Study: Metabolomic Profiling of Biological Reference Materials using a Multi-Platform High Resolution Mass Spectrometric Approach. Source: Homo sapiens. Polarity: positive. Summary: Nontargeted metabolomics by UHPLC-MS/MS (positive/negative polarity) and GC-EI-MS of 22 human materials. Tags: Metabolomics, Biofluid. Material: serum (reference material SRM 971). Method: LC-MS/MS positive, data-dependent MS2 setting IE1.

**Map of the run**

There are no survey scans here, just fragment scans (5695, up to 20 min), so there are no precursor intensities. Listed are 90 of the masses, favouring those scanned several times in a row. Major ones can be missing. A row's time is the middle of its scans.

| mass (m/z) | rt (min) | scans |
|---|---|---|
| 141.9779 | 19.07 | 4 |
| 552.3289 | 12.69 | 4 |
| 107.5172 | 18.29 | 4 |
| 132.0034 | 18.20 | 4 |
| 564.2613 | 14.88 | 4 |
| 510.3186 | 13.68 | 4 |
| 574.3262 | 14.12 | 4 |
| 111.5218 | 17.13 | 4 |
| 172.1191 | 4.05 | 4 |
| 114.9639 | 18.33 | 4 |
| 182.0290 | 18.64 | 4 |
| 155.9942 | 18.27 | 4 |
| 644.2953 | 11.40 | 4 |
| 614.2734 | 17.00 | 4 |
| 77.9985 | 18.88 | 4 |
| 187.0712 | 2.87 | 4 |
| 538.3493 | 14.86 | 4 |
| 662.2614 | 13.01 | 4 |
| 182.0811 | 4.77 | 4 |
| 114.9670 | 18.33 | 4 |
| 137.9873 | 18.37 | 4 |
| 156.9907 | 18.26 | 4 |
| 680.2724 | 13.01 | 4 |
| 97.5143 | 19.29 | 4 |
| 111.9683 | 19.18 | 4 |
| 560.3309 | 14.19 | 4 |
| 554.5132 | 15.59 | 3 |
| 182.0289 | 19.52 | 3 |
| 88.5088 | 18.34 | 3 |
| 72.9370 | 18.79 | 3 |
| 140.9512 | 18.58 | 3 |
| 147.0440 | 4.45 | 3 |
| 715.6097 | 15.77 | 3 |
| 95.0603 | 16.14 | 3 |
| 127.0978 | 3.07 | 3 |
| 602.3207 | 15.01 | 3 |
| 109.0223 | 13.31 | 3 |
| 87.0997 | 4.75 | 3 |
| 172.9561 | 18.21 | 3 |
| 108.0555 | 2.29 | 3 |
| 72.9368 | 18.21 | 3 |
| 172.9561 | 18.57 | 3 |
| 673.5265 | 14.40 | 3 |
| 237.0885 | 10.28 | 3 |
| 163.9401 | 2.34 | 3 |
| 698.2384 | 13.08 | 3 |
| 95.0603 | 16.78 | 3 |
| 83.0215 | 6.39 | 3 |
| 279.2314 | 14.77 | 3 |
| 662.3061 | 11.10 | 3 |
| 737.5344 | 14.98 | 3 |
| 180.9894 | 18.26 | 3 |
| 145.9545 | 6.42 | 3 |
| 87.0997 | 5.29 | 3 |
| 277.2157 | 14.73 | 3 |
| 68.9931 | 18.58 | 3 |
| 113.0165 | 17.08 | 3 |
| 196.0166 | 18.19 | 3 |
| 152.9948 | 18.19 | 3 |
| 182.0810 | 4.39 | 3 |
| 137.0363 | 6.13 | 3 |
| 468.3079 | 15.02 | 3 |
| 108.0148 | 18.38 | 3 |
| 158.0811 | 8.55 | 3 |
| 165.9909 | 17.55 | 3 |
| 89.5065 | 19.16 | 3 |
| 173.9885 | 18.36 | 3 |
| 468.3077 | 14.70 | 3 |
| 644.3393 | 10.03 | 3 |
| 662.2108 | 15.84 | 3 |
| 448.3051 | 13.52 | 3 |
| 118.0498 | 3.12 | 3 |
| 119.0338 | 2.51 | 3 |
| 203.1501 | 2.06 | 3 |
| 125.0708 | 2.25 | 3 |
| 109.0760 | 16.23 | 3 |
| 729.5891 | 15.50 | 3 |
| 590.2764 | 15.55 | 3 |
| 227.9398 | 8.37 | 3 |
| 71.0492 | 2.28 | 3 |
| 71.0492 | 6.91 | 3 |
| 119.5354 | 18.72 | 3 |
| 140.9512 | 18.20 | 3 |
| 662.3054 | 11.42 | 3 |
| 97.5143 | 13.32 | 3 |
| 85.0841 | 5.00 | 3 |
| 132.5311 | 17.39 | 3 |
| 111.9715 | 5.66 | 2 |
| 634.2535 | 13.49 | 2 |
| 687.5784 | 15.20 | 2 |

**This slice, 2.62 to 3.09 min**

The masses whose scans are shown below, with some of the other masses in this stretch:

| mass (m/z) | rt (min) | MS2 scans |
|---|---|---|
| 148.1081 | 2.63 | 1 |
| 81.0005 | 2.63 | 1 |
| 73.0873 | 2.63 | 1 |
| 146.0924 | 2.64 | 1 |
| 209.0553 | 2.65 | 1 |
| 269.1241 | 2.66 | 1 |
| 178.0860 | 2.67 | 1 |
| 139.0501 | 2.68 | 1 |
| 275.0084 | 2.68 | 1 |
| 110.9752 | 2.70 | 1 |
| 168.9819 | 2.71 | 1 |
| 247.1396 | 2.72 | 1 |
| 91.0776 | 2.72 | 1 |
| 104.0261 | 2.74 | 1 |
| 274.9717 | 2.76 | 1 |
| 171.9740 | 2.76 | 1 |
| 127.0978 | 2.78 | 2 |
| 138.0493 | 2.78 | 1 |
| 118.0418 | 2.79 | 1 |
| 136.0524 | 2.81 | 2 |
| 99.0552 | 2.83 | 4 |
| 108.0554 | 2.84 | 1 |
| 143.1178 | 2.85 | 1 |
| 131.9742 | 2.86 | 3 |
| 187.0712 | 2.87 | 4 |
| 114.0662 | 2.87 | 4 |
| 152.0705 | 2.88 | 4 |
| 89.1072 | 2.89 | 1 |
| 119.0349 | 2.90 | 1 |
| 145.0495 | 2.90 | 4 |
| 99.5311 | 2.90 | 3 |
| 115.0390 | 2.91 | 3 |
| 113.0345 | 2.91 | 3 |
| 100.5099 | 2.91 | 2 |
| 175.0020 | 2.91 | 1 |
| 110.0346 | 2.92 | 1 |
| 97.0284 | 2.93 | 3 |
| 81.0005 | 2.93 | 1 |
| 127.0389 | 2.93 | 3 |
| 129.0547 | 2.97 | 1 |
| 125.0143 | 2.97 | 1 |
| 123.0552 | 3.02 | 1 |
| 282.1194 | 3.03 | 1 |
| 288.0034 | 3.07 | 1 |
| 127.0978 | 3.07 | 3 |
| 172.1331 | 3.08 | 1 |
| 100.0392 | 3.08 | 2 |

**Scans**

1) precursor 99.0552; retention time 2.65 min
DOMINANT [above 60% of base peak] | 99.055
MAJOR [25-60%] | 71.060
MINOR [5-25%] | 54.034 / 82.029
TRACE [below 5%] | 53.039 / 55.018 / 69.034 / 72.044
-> Composition C4H7N2O+; not identified further.
Fragment ions: 54.034 C3H4N+ (CH3NO lost); 55.018 C3H3O+ (CH4N2 lost); 71.060 C3H7N2+ (CO lost); 72.044 C3H6NO+ (HCN lost); 82.029 C4H4NO+ (NH3 lost); 99.055 precursor

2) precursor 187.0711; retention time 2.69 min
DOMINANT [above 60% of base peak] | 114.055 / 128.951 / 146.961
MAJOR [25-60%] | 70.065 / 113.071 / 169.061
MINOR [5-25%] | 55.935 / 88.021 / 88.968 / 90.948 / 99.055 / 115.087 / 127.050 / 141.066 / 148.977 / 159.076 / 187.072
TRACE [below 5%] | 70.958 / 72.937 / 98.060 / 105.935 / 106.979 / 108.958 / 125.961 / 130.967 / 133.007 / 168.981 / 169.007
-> C7H11N2O4+; most likely C7H10N2O4 as [M+H]+. No structure assigned.
Structure candidates for C7H10N2O4 [M+H]+, most likely first: aspartyl-alanyl-diketopiperazine, CC1NC(=O)C(CC(=O)O)NC1=O (0.17); not listed (0.83)
Fragment ions: 70.065 C4H8N+ (C3H3NO4 lost); 98.060 C5H8NO+ (C2H3NO3 lost); 99.055 C4H7N2O+ (C3H4O3 lost); 113.071 C5H9N2O+ (C2H2O3 lost); 114.055 C5H8NO2+ (C2H3NO2 lost); 115.087 C5H11N2O+ (C2O3 lost); 127.050 C5H7N2O2+ (C2H4O2 lost); 141.066 C6H9N2O2+ (CH2O2 lost); 159.076 C6H11N2O3+ (CO lost); 169.061 C7H9N2O3+ (H2O lost); 187.072 precursor

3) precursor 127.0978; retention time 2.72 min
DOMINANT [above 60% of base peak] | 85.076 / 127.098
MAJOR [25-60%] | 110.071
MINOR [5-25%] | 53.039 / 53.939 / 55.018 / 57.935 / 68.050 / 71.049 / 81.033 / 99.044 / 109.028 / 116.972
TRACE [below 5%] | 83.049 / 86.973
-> C5H11N4+; most likely C5H10N4 as [M+H]+. No structure assigned.
Structure candidates for C5H10N4 [M+H]+, most likely first: 2-(3-cyanopropyl)guanidine, N#CCCCN=C(N)N (0.32); N=C(N)N1CCCC1=N (in silico) (0.06); 5-methyl-4,5-dihydropyrimidine-2,6-diamine, CC1CN=C(N)N=C1N (0.04); not listed (0.58)
Fragment ions: 68.050 C4H6N+ (CH5N3 lost); 85.076 C4H9N2+ (CH2N2 lost); 110.071 C5H8N3+ (NH3 lost); 127.098 precursor

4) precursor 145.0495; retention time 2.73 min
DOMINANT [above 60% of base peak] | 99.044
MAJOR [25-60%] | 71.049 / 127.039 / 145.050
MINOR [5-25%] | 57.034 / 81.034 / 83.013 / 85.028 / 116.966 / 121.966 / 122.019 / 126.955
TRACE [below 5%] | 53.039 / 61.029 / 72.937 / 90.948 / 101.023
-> Composition C6H9O4+; not identified further.
Fragment ions: 57.034 C3H5O+ (C3H4O3 lost); 61.029 C2H5O2+ (C4H4O2 lost); 71.049 C4H7O+ (C2H2O3 lost); 81.034 C5H5O+ (CH2O2 + H2O lost); 83.013 C4H3O2+ (C2H6O2 lost); 85.028 C4H5O2+ (C2H4O2 lost); 99.044 C5H7O2+ (CH2O2 lost); 127.039 C6H7O3+ (H2O lost); 145.050 precursor

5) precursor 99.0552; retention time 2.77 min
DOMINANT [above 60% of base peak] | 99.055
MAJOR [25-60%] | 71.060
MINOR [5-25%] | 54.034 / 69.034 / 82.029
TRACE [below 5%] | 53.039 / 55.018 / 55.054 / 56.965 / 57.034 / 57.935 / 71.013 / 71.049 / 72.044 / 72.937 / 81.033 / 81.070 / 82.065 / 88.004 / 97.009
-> Composition C4H7N2O+; not identified further.
Fragment ions: 54.034 C3H4N+ (CH3NO lost); 55.018 C3H3O+ (CH4N2 lost); 57.034 C3H5O+ (CH2N2 lost); 71.060 C3H7N2+ (CO lost); 72.044 C3H6NO+ (HCN lost); 82.029 C4H4NO+ (NH3 lost); 99.055 precursor

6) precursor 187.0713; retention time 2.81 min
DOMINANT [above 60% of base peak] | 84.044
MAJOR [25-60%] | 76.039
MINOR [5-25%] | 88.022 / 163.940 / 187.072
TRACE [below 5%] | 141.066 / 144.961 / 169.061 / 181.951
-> Composition C7H11N2O4+; not identified further.
Structure candidates, most likely first: NC(CCC(=O)O)C(=O)NCC(=O)O as [M+H-H2O]+ (0.28); Pyroglutamylglycine, O=C(O)CNC(=O)C1CCC(O)=N1 as [M+H]+ (0.19); not listed (0.53)
Fragment ions: 76.039 C2H6NO2+ (C5H5NO2 lost); 84.044 C4H6NO+ (C3H5NO3 lost); 169.061 C7H9N2O3+ (H2O lost); 187.072 precursor

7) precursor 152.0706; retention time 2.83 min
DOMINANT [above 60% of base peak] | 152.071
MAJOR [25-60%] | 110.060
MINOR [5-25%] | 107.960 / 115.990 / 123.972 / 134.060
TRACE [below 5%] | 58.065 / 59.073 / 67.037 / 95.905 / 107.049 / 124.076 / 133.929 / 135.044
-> Composition C8H10NO2+; not identified further.
Structure candidates for C8H9NO2 [M+H]+, most likely first: Acetaminophen, CC(=O)Nc1ccc(O)cc1 (0.17); 1-(5-amino-2-hydroxyphenyl)ethanone, CC(=O)c1cc(N)ccc1O (0.03); not listed (0.80)
Fragment ions: 107.049 C7H7O+ (CH3NO lost); 110.060 C6H8NO+ (C2H2O lost); 124.076 C7H10NO+ (CO lost); 134.060 C8H8NO+ (H2O lost); 135.044 C8H7O2+ (NH3 lost); 152.071 precursor

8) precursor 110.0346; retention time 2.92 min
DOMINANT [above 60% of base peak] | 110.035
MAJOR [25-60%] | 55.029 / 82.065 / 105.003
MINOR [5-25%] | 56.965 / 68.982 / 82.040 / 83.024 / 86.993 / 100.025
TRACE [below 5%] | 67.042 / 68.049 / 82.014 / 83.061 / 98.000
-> Composition C4H4N3O+; not identified further. Another ion of the same compound would help confirm this.

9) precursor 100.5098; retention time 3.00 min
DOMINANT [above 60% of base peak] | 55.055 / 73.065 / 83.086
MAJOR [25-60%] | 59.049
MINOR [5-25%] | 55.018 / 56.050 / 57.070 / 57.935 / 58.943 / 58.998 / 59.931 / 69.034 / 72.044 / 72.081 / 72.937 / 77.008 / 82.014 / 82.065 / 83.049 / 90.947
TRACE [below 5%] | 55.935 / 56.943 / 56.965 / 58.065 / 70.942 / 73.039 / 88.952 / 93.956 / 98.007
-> Unknown.

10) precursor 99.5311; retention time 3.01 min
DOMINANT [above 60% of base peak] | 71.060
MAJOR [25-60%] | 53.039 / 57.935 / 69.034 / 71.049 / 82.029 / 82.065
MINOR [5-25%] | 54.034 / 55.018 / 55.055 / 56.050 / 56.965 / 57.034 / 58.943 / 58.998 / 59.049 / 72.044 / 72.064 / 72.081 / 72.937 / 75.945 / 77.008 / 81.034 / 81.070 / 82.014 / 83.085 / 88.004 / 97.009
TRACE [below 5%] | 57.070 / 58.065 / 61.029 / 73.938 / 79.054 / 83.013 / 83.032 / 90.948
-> Unassigned.

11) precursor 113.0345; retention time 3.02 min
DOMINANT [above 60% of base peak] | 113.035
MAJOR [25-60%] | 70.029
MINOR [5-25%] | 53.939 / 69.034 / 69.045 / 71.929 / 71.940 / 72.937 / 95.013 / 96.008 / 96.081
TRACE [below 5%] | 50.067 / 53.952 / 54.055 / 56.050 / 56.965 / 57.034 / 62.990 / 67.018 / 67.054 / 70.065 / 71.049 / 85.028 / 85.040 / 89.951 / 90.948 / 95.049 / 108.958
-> C4H5N2O2+; most likely C4H4N2O2 as [M+H]+. No structure assigned.

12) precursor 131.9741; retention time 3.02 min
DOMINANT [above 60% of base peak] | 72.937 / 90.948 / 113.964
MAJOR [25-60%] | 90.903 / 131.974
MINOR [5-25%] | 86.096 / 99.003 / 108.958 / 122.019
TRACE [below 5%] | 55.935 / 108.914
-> Likely inorganic or metal-containing ion.

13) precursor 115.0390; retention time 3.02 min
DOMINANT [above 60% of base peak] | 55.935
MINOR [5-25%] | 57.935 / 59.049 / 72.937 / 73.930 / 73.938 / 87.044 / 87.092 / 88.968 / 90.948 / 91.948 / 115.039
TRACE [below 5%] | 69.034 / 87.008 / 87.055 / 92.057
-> Ion formula probably C5H7O3+. A better scan would help confirm this. Much of the strong signal is not assigned to this ion.

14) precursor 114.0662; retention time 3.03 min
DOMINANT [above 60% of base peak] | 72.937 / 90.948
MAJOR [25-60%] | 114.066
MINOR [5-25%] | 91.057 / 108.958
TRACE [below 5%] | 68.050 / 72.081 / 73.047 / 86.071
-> Composition C4H8N3O+; not identified further. A better scan would help confirm this. Much of the strong signal is not assigned to this ion.

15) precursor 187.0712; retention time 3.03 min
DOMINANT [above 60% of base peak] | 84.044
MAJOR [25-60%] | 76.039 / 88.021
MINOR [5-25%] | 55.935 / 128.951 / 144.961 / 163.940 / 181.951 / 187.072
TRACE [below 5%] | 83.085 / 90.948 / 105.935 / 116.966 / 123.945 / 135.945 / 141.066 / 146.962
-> Composition C7H11N2O4+; not identified further. A better scan would help confirm this.
Fragment ions: 76.039 C2H6NO2+ (C5H5NO2 lost); 83.085 C6H11+ (CN2O4 lost); 84.044 C4H6NO+ (C3H5NO3 lost); 141.066 C6H9N2O2+ (CH2O2 lost); 187.072 precursor

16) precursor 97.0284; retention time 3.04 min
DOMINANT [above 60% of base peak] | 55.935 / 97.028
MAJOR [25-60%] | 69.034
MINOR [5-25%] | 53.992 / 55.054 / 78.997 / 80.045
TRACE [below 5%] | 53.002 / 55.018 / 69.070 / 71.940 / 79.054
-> Ion formula probably C5H5O2+.

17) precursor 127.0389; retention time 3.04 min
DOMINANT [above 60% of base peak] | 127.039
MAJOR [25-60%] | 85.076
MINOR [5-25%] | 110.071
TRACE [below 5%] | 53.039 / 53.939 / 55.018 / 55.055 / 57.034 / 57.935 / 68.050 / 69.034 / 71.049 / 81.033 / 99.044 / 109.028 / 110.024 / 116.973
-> Composition C6H7O3+; not identified further.

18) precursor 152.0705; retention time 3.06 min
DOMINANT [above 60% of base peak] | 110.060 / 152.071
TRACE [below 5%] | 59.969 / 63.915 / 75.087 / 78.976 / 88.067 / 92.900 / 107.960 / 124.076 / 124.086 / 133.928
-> C8H10NO2+; most likely C8H9NO2 as [M+H]+. No structure assigned. A better scan would help confirm this.
Structure candidates for C8H9NO2 [M+H]+, most likely first: Acetaminophen, CC(=O)Nc1ccc(O)cc1 (0.20); not listed (0.80)
Fragment ions: 110.060 C6H8NO+ (C2H2O lost); 124.076 C7H10NO+ (CO lost); 152.071 precursor

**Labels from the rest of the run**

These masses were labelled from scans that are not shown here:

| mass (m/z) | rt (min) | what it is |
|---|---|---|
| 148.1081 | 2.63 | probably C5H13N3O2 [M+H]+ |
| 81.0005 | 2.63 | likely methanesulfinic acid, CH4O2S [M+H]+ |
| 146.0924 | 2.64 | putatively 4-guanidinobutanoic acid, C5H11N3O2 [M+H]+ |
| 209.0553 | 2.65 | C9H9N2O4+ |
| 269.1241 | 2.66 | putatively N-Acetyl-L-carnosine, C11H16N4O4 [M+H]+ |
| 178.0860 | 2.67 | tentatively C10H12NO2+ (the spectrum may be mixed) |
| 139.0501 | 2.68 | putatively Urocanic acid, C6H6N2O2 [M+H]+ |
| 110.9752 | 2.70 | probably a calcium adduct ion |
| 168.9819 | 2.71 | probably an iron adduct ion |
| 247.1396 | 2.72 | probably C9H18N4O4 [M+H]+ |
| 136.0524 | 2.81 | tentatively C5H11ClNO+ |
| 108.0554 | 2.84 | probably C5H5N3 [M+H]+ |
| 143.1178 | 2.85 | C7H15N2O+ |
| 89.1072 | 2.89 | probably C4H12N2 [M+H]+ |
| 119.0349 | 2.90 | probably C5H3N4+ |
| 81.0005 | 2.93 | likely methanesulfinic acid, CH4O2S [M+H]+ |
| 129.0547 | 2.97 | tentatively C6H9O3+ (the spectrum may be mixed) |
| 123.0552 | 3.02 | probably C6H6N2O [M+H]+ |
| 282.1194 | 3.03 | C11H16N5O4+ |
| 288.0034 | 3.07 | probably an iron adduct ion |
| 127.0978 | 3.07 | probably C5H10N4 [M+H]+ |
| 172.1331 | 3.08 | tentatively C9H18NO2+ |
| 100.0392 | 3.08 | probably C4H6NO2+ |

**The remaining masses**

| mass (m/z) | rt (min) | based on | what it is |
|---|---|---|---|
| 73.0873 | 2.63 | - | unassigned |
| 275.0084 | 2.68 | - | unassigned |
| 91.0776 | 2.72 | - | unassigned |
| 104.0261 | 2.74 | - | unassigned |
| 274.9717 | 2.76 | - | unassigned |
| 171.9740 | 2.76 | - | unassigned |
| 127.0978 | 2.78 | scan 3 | probably C5H10N4 [M+H]+ |
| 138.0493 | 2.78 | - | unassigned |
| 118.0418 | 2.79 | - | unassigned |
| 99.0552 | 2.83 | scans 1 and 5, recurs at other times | C4H7N2O+ (perhaps background, or a peak's tail) |
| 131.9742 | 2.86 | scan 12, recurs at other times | probably an inorganic or metal-containing ion (perhaps background, or a peak's tail) |
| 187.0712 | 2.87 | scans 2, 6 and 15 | probably C7H10N2O4 [M+H]+ |
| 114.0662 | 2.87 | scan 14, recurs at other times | probably C4H8N3O+ (the spectrum may be mixed) (perhaps background, or a peak's tail) |
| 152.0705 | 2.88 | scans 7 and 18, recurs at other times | probably C8H9NO2 [M+H]+ (perhaps background, or a peak's tail) |
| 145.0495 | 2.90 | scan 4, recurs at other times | C6H9O4+ (perhaps background, or a peak's tail) |
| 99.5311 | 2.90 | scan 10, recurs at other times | unassigned (perhaps background, or a peak's tail) |
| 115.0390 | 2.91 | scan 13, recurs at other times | tentatively C5H7O3+ (the spectrum may be mixed) (perhaps background, or a peak's tail) |
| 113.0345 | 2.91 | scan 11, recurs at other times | probably C4H4N2O2 [M+H]+ (perhaps background, or a peak's tail) |
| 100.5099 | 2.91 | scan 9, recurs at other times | unassigned (perhaps background, or a peak's tail) |
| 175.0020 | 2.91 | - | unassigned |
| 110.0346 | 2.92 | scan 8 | probably C4H4N3O+ |
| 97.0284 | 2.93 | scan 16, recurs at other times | tentatively C5H5O2+ (perhaps background, or a peak's tail) |
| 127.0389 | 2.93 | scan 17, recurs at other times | probably C6H7O3+ (perhaps background, or a peak's tail) |
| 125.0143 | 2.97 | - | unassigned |